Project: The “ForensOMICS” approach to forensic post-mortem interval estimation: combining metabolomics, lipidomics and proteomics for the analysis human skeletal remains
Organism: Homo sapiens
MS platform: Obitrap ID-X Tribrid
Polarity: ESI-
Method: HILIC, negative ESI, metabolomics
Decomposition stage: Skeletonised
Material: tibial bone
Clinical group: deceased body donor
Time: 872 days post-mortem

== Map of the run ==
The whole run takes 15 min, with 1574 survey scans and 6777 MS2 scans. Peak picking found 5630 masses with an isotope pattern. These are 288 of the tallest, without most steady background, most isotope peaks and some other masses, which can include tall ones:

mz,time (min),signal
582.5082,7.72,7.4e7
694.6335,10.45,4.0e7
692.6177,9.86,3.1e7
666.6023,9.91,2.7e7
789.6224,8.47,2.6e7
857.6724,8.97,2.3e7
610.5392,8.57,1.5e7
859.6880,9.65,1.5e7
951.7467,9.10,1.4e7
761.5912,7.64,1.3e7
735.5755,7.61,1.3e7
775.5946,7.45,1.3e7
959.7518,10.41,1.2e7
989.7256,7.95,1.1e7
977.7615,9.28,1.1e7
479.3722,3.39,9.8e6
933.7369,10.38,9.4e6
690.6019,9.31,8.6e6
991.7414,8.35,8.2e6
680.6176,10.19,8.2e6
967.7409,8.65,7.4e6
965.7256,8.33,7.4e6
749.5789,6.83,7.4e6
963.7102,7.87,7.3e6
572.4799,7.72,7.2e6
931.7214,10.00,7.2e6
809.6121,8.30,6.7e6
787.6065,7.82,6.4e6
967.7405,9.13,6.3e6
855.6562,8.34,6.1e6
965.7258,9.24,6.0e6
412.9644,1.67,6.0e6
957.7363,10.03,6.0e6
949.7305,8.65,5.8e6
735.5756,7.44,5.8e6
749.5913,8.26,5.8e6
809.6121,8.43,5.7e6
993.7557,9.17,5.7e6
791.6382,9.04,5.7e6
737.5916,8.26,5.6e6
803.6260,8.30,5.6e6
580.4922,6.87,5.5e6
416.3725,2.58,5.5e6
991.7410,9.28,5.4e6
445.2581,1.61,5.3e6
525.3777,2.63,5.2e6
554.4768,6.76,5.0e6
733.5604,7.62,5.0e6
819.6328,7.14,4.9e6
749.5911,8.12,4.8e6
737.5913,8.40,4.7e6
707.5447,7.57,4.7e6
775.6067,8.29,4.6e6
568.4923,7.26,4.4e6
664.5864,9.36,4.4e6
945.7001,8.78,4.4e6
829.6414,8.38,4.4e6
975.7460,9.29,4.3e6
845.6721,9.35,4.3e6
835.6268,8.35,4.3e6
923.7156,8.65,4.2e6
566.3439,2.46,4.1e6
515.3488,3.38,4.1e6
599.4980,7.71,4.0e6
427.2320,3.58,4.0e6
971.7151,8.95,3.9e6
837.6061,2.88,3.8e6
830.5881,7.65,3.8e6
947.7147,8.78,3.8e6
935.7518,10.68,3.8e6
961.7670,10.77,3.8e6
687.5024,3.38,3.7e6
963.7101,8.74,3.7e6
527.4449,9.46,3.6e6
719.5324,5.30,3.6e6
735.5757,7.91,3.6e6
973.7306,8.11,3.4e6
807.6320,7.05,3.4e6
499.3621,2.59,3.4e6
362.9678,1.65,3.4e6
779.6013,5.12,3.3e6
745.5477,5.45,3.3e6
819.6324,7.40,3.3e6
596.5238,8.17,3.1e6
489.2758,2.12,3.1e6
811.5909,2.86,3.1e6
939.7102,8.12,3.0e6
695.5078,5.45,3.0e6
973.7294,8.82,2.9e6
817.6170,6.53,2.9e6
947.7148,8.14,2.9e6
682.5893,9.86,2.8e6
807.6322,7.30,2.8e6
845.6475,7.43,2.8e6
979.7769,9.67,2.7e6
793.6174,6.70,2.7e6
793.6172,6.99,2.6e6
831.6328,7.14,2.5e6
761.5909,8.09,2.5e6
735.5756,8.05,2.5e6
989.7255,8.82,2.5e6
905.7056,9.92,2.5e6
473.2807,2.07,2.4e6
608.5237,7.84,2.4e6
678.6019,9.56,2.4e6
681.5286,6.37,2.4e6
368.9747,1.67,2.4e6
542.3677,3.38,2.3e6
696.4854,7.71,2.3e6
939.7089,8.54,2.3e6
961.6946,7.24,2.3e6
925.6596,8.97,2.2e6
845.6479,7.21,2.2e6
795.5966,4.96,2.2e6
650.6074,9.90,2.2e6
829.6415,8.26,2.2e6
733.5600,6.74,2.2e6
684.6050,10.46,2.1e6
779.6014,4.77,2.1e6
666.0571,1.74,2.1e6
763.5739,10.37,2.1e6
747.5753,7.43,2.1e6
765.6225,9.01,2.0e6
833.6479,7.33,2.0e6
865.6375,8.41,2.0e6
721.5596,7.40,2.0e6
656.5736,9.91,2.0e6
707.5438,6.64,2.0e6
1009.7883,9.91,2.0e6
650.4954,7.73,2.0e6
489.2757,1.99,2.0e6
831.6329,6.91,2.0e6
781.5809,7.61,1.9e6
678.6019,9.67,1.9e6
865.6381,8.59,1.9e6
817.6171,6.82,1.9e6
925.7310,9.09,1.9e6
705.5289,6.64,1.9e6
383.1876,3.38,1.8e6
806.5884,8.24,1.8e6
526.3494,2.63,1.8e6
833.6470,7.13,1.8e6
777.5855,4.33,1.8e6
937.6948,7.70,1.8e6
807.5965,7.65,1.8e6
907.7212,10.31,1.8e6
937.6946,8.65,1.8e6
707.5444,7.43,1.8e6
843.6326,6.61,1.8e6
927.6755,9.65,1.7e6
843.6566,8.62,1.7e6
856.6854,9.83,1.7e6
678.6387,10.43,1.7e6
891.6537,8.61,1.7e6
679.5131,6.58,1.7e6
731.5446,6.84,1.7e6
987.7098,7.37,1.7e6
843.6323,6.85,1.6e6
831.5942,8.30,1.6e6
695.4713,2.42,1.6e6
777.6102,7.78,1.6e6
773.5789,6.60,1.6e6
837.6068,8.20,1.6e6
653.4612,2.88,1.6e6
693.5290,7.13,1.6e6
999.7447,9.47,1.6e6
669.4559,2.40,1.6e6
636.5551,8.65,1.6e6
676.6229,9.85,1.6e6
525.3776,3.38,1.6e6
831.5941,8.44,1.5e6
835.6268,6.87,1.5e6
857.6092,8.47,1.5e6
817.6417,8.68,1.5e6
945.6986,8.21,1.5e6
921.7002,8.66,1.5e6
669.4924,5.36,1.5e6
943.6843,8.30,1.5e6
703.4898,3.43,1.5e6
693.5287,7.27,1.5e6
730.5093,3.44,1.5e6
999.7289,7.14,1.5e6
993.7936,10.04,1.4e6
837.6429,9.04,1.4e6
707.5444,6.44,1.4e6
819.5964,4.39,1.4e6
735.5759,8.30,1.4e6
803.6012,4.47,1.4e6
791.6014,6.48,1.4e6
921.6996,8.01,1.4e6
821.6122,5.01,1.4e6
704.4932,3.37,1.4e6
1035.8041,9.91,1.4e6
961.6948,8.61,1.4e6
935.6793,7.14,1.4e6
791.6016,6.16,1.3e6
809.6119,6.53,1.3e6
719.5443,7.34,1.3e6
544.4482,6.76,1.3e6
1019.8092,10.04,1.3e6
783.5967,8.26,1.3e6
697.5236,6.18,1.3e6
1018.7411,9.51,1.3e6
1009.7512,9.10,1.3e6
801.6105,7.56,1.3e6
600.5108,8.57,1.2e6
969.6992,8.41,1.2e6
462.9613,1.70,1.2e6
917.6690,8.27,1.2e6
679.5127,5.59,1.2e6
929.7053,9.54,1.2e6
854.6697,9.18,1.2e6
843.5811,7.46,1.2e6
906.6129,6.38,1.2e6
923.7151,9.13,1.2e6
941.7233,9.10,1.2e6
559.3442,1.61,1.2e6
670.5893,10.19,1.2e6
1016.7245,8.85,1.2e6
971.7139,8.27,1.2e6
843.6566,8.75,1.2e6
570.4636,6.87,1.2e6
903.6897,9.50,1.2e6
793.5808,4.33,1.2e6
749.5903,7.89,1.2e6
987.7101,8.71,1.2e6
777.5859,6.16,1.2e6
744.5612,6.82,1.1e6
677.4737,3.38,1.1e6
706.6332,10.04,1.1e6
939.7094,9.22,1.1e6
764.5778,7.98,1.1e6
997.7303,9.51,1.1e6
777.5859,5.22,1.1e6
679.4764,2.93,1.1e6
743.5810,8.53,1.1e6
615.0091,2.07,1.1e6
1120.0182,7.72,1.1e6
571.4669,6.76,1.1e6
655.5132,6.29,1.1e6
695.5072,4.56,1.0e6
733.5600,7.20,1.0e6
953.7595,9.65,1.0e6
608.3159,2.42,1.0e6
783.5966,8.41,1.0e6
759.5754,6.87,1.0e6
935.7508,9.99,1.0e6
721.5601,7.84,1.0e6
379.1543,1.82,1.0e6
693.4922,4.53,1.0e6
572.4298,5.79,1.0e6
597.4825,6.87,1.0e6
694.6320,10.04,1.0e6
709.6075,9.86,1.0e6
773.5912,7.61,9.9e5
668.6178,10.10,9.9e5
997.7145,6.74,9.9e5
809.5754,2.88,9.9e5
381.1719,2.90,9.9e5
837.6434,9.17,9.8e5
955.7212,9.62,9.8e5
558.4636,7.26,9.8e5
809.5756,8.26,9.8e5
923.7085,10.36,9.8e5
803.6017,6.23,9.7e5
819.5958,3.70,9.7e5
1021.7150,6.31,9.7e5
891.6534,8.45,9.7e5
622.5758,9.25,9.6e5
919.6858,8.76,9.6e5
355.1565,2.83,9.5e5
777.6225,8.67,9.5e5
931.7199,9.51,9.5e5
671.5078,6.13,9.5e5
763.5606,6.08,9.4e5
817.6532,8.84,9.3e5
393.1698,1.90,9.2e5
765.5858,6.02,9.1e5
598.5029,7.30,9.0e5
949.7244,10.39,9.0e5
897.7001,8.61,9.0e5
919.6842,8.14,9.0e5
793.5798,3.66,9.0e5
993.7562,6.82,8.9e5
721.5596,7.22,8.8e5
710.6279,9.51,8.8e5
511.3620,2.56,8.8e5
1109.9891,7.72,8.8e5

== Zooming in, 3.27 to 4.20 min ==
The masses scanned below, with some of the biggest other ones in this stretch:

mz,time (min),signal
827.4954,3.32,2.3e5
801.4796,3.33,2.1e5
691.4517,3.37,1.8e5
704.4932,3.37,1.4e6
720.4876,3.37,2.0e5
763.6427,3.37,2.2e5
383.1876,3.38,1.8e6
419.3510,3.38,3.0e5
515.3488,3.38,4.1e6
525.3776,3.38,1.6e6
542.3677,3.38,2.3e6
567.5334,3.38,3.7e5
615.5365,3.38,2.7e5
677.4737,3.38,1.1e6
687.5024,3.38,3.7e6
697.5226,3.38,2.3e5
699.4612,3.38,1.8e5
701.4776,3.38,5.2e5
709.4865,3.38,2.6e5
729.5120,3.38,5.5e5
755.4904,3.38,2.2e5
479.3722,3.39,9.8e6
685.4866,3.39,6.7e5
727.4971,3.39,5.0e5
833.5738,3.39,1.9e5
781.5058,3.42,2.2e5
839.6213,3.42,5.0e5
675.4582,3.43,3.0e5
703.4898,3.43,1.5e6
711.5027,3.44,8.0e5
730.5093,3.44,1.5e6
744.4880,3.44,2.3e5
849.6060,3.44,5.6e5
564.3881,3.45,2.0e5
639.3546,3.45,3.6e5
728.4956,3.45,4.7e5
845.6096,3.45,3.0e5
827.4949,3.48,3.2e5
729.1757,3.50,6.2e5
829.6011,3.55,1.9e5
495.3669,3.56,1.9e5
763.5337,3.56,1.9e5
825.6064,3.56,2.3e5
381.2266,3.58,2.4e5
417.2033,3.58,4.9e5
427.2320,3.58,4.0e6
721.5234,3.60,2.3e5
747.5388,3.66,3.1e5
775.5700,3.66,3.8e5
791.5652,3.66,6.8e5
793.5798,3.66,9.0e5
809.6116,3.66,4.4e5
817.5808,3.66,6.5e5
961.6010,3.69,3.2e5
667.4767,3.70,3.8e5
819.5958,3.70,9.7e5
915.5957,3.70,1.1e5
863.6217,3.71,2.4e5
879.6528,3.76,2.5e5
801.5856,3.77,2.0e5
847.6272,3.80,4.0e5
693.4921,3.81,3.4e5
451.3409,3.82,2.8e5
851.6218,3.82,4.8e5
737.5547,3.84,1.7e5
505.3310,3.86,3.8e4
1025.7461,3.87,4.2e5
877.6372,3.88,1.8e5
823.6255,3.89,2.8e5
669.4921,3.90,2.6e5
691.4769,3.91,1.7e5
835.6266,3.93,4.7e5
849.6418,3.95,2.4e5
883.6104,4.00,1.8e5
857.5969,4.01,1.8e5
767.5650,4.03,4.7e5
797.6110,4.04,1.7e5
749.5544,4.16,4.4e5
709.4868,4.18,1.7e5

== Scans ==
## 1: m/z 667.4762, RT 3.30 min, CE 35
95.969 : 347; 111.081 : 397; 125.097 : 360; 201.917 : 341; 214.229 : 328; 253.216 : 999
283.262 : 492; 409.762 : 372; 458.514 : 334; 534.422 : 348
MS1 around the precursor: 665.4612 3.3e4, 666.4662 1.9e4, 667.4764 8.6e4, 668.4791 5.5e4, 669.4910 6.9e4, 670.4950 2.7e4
Tentative composition C38H67O9-. A better scan would help confirm this.
Candidates for C37H66O7 [M+HCOO]-, with the chance of each: Bullatacin, CCCCCCCCCCC(O)C1CCC(C2CCC(C(O)CCCCCCCCCCC(O)CC3=CC(C)OC3=O)O2)O1: 11%; something else: 89%

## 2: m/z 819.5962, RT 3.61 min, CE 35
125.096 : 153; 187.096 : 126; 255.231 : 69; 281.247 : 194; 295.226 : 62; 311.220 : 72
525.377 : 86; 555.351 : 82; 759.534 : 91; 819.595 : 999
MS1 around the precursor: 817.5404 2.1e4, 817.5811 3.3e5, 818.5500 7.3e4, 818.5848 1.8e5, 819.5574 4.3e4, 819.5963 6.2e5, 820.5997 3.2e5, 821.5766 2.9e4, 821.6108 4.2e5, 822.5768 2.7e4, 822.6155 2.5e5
Tentative composition C48H83O10-.

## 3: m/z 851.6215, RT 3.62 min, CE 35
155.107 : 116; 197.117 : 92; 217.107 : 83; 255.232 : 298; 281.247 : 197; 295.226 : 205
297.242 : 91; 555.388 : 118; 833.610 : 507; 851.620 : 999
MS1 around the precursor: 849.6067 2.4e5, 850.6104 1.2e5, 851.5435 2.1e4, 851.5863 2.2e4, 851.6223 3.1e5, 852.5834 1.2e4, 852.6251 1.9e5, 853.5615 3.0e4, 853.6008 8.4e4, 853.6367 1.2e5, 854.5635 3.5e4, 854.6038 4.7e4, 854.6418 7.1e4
Mass differences fit H2O to 833.610. Tentative composition C49H87O11-. Another ion of the same compound would help confirm this.

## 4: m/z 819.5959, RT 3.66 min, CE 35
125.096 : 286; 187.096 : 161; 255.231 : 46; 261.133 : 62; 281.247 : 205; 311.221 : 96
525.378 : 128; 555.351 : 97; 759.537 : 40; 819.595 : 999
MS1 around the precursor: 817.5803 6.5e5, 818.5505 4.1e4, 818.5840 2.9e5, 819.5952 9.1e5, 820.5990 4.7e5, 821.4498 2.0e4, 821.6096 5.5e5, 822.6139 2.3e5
Tentative composition C48H83O10-.

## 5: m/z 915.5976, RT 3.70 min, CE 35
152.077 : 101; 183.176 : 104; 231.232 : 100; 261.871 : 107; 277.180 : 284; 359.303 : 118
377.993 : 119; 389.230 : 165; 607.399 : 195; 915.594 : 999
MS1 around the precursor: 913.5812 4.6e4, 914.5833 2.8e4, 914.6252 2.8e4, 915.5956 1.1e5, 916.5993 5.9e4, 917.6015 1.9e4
Tentative composition C56H83O10-. Another ion of the same compound would help confirm this.

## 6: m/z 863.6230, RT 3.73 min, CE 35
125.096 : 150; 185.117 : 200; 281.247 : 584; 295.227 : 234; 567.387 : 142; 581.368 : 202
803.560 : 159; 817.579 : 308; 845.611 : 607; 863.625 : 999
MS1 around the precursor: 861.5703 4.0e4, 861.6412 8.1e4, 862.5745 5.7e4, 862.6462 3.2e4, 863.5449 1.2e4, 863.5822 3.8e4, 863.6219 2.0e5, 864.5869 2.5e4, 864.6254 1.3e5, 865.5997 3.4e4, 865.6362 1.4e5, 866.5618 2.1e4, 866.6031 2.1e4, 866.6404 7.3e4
Mass differences fit H2O to 845.611, C2H6O to 817.579. No formula scored well. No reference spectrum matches.

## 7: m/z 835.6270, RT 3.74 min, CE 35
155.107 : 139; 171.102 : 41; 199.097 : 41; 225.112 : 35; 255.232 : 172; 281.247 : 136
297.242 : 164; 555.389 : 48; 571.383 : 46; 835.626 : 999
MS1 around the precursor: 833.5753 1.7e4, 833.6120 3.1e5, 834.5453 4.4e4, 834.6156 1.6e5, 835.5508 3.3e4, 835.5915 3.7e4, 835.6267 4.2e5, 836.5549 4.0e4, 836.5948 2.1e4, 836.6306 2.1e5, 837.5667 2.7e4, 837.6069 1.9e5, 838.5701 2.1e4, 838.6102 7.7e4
The ion is C49H87O10-.

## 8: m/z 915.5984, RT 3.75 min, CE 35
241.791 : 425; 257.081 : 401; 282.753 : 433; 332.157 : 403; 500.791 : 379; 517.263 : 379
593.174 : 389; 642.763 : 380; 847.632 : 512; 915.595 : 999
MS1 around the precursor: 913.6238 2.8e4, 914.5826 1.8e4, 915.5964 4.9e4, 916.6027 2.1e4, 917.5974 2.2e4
Tentative composition C56H83O10-. Another ion of the same compound would help confirm this. Much of the strong signal is not assigned to this ion.

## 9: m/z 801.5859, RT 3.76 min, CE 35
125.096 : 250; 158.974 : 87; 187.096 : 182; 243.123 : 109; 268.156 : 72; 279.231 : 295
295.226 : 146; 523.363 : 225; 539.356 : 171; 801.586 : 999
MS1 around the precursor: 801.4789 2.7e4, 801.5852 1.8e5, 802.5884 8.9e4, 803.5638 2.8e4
Tentative composition C48H81O9-.

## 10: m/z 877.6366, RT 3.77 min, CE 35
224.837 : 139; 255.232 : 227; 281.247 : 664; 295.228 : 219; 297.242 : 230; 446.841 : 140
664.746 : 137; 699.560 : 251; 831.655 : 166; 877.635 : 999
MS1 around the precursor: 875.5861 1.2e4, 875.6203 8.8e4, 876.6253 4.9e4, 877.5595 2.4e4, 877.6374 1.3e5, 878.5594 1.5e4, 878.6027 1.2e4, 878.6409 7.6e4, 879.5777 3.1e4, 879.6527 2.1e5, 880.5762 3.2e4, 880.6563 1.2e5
Tentative composition C51H89O11-. Another ion of the same compound would help confirm this.

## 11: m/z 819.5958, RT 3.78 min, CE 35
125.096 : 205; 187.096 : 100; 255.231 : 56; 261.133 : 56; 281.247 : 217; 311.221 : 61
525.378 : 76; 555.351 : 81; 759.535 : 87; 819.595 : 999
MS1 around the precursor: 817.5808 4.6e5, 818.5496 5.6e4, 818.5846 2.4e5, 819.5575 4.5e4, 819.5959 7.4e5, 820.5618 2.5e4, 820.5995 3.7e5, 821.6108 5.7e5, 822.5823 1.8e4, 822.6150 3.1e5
Tentative composition C48H83O10-.

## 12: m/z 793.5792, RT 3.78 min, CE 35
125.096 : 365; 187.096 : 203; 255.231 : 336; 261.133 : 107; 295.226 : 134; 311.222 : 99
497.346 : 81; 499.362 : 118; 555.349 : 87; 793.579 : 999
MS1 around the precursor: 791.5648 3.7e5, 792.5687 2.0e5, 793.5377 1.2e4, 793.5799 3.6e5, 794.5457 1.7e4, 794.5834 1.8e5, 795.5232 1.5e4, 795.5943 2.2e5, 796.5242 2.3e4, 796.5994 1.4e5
Tentative composition C46H81O10-.

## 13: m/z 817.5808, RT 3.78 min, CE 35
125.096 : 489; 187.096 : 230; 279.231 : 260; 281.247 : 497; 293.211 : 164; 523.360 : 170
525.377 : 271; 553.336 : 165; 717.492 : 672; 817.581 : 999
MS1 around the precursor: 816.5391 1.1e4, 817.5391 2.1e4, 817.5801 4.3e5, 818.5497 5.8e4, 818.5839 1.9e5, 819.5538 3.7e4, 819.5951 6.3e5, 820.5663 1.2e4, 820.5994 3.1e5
Tentative composition C48H81O10-.

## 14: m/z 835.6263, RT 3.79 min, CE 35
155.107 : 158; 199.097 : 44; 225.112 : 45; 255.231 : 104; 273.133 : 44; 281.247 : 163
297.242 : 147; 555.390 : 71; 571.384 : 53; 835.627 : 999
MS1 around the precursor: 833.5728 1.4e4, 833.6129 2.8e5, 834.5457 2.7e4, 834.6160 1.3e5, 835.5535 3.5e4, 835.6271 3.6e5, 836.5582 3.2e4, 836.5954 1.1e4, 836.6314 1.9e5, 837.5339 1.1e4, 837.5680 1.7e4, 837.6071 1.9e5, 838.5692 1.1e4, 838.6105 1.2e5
The ion is C49H87O10-.

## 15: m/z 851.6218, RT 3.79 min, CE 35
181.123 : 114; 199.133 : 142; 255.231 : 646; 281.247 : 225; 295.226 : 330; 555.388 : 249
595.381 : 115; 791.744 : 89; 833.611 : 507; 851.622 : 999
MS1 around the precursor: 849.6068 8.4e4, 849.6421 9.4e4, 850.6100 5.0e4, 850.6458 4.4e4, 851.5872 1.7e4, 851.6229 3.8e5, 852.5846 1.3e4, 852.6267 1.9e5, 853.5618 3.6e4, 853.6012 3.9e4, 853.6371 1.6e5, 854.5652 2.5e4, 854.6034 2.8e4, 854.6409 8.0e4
Mass differences fit H2O to 833.611. No formula scored well. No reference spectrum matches.

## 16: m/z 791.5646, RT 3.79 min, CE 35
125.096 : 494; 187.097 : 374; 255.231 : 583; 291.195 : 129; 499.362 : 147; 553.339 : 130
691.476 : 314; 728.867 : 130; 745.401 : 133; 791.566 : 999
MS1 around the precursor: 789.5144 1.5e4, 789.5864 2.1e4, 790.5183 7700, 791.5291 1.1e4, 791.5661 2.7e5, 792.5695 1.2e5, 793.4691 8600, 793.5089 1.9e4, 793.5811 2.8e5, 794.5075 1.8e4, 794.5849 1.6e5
Tentative composition C46H79O10-.

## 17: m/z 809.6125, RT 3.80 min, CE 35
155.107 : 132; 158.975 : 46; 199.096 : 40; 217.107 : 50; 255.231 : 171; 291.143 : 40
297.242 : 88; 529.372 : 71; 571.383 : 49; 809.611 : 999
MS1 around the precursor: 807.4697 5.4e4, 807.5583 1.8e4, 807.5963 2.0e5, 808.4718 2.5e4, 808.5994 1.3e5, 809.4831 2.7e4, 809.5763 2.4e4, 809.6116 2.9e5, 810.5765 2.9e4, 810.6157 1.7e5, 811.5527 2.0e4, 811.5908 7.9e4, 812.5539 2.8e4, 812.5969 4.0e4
Tentative composition C47H85O10-.

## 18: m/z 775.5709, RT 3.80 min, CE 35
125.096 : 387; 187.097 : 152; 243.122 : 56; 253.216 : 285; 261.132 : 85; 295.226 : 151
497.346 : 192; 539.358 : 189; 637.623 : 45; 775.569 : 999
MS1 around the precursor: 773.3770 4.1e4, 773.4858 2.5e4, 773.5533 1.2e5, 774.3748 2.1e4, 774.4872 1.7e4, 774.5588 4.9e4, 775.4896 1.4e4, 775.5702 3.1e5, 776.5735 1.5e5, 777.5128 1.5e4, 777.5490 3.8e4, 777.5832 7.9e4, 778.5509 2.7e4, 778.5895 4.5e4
Tentative composition C46H79O9-.

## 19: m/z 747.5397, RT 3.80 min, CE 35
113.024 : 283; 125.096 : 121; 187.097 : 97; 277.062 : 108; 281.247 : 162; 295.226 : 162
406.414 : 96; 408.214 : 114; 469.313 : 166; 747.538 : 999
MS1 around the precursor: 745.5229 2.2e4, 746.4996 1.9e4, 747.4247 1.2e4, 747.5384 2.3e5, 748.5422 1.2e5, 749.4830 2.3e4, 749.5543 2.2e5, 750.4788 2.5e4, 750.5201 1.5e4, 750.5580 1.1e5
Tentative formulas, best first: C44H75O9- 0.36. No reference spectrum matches.

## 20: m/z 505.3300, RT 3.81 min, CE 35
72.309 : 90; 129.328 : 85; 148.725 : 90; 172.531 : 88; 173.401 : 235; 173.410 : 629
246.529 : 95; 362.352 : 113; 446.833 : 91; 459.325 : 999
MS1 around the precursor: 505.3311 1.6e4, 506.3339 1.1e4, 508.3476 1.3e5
Mass differences fit CH2O2 to 459.325. Tentative composition C33H45O4-. A better scan would help confirm this.

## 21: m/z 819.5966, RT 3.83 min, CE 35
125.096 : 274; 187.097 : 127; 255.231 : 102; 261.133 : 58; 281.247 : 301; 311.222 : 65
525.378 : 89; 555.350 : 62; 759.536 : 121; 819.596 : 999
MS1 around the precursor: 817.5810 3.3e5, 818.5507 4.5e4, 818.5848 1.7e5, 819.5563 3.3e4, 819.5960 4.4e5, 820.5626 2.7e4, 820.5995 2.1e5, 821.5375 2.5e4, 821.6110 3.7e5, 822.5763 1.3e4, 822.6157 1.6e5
Tentative composition C48H83O10-.

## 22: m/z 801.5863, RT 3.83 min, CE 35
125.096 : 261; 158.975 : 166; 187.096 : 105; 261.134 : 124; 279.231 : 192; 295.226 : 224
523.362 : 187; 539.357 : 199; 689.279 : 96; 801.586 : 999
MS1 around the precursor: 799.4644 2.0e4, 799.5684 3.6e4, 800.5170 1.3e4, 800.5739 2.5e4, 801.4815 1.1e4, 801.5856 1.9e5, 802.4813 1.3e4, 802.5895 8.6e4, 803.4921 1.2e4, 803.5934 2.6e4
Tentative composition C48H81O9-.

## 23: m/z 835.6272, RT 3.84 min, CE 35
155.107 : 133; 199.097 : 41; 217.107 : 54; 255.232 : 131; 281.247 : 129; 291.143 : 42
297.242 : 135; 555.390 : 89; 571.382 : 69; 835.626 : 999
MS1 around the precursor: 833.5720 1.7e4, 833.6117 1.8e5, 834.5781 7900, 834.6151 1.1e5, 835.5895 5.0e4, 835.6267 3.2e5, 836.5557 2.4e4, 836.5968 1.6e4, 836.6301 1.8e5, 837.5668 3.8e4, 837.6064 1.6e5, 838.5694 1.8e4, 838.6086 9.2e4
The ion is C49H87O10-.

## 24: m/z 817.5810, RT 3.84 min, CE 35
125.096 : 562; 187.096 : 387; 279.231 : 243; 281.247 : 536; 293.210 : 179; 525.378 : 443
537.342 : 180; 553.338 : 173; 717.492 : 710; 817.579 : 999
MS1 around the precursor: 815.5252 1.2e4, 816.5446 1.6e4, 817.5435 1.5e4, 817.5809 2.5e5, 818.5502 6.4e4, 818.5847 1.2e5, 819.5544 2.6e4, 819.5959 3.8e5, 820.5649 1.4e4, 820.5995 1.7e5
Tentative composition C48H81O10-.

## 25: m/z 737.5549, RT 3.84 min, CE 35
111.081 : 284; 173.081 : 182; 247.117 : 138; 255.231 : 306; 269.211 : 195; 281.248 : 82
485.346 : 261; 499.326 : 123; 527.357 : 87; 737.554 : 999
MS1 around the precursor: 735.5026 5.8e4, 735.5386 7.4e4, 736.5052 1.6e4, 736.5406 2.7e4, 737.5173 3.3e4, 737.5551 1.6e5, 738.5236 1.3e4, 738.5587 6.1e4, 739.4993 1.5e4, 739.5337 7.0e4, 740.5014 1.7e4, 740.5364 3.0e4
Tentative composition C43H77O9-.

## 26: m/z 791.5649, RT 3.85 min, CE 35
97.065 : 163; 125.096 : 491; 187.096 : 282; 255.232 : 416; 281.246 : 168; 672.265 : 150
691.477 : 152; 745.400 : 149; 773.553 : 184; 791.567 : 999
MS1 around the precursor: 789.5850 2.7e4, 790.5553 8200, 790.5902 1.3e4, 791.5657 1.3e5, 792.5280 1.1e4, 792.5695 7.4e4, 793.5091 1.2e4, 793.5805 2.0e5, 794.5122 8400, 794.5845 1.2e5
Mass differences fit H2O to 773.553. Tentative composition C46H79O10-.

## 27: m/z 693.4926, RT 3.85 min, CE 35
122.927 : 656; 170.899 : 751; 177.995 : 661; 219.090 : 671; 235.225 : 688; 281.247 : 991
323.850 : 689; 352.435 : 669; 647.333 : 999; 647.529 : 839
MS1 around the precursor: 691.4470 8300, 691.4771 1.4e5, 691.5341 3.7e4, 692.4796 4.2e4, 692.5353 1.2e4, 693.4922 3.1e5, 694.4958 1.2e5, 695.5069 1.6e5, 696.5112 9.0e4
Tentative composition C38H68F3O7-. Another ion of the same compound would help confirm this. Much of the strong signal is not assigned to this ion.

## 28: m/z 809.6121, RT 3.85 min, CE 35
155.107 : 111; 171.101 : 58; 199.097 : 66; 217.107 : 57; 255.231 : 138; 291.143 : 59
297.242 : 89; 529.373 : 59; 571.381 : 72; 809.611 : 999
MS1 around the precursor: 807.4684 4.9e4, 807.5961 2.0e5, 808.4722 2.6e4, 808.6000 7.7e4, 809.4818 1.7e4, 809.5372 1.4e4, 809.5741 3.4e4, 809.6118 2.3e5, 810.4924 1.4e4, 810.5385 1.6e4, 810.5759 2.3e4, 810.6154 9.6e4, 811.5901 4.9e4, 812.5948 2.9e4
Tentative composition C47H85O10-.

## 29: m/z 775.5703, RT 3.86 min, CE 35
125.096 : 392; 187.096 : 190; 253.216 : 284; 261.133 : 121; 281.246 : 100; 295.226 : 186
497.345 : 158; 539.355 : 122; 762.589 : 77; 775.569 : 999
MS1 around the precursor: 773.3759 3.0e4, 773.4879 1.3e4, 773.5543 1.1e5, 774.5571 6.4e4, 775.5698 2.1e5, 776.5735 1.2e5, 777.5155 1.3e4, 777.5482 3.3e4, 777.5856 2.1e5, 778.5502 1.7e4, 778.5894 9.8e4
Tentative composition C46H79O9-. Another ion of the same compound would help confirm this.

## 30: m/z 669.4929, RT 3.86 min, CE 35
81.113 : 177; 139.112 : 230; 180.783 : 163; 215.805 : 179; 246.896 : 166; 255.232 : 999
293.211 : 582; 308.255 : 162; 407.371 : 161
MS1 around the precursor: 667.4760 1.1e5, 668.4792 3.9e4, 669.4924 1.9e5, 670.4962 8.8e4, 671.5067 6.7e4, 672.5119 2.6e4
Tentative composition C38H69O9-.

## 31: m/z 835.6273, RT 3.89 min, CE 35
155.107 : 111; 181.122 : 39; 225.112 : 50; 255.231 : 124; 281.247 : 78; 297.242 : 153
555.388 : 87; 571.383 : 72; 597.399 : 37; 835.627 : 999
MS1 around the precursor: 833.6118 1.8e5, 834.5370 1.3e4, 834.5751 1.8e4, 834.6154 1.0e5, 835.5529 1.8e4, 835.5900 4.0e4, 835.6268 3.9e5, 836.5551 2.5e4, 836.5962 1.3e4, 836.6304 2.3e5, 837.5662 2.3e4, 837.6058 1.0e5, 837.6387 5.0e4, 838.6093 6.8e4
The ion is C49H87O10-.

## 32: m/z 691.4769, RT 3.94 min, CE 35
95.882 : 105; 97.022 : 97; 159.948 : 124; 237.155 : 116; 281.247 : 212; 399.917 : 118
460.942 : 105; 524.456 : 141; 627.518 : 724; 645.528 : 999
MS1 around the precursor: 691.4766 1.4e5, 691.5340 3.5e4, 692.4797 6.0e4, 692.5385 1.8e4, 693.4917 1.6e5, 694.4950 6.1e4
Tentative composition C38H68NaO9-. Another ion of the same compound would help confirm this. Much of the strong signal is not assigned to this ion.

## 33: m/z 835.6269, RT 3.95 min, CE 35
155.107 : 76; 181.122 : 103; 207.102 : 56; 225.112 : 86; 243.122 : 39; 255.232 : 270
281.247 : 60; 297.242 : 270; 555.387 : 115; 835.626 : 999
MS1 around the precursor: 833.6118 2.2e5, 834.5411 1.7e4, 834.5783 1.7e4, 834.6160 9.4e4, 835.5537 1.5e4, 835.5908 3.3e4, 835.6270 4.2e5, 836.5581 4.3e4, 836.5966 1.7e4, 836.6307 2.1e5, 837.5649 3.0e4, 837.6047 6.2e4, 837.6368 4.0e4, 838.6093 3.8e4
The ion is C49H87O10-.

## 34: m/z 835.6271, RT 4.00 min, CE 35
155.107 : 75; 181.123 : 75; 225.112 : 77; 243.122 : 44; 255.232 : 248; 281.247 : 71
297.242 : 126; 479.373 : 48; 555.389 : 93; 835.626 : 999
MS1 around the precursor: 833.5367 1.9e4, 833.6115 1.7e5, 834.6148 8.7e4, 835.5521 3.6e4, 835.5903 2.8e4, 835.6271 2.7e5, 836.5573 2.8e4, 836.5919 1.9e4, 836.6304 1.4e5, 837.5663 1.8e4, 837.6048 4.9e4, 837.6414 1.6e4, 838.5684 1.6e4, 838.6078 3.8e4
The ion is C49H87O10-.

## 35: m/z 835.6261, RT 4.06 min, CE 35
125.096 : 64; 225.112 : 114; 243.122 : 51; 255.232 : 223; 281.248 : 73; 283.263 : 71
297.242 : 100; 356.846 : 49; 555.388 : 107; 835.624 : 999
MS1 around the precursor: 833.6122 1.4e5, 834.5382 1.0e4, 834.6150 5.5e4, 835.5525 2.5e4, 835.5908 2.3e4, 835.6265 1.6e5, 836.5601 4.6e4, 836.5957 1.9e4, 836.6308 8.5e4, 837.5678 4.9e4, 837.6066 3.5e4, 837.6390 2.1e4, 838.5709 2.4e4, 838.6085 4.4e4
The ion is C49H87O10-.

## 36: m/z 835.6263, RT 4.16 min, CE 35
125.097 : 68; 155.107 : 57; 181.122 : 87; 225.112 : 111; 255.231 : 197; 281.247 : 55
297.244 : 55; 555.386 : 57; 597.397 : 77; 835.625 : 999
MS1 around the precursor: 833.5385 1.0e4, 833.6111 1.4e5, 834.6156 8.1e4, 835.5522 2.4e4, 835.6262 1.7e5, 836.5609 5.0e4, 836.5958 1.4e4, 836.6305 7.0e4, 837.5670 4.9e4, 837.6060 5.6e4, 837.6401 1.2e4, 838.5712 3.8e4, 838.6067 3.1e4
The ion is C49H87O10-.

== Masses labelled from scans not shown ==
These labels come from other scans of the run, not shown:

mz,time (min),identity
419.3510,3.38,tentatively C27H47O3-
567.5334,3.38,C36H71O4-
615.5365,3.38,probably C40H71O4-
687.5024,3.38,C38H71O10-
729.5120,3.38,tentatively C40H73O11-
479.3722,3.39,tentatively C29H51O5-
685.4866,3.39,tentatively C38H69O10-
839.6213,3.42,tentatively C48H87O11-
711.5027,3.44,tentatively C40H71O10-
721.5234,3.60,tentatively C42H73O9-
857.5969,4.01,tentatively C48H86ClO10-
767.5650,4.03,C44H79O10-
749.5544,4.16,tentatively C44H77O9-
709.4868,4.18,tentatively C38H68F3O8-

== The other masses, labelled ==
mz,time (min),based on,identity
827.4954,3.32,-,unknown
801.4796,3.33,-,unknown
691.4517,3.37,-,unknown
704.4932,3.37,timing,probably [M+NO3]- of the molecule that gives 687.5024 (C37H70O8)
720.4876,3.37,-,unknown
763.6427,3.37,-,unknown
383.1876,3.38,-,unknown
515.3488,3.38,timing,probably [M+Cl]- of the molecule that gives 479.3722 (tentatively C29H52O5)
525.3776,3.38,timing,probably [M+HCOO]- of the molecule that gives 479.3722 (tentatively C29H52O5)
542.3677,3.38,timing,probably [M+NO3]- of the molecule that gives 479.3722 (tentatively C29H52O5)
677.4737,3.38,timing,probably [M+Cl]- of the molecule that gives 687.5024 (C37H70O8)
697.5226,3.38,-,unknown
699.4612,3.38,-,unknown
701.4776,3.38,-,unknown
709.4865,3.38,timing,probably [M-H+HCOONa]- of the molecule that gives 687.5024 (C37H70O8)
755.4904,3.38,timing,probably [M+HCOO+HCOONa]- of the molecule that gives 687.5024 (C37H70O8)
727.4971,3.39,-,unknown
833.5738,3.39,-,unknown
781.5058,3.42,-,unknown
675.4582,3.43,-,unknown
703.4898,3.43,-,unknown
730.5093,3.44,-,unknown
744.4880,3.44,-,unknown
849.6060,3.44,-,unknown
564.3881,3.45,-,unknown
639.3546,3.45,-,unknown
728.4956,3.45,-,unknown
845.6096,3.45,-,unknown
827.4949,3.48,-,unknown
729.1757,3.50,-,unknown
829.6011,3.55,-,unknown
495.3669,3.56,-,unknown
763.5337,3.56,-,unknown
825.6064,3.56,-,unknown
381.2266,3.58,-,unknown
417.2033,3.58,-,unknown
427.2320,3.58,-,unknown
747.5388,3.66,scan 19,unknown
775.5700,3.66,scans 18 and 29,tentatively C46H79O9-
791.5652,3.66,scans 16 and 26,tentatively C46H79O10-
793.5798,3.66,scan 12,tentatively C46H81O10-
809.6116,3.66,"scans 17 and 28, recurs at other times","tentatively C47H85O10- (perhaps background, or a peak's tail)"
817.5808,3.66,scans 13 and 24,tentatively C48H81O10-
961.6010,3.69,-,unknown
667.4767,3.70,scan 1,tentatively C38H67O9-
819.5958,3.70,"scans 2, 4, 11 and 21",tentatively C48H83O10-
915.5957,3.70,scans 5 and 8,tentatively C56H83O10-
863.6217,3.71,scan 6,unknown
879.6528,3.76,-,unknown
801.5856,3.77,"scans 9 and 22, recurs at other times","tentatively C48H81O9- (perhaps background, or a peak's tail)"
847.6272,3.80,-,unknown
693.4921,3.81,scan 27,tentatively C38H68F3O7- (the spectrum may be mixed)
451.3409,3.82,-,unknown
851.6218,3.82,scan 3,tentatively C49H87O11-
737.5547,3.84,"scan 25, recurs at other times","tentatively C43H77O9- (perhaps background, or a peak's tail)"
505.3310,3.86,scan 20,tentatively C33H45O4-
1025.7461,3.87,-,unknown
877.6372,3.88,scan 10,tentatively C51H89O11-
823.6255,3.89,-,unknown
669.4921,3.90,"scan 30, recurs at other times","tentatively C38H69O9- (perhaps background, or a peak's tail)"
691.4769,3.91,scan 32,tentatively C38H68NaO9- (the spectrum may be mixed)
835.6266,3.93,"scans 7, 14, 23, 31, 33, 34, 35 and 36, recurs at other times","C49H87O10- (perhaps background, or a peak's tail)"
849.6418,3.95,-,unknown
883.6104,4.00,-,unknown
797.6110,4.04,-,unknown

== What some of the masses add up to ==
- At 3.38 min, 5 masses probably come from one molecule, C37H70O8: 687.5024 [M+HCOO]-, 677.4737 [M+Cl]-, 704.4932 [M+NO3]-, 709.4865 [M-H+HCOONa]- and 755.4904 [M+HCOO+HCOONa]-.
- At 3.39 min, 4 masses probably come from one molecule, C29H52O5: 479.3722 [M-H]-, 525.3776 [M+HCOO]-, 515.3488 [M+Cl]- and 542.3677 [M+NO3]-.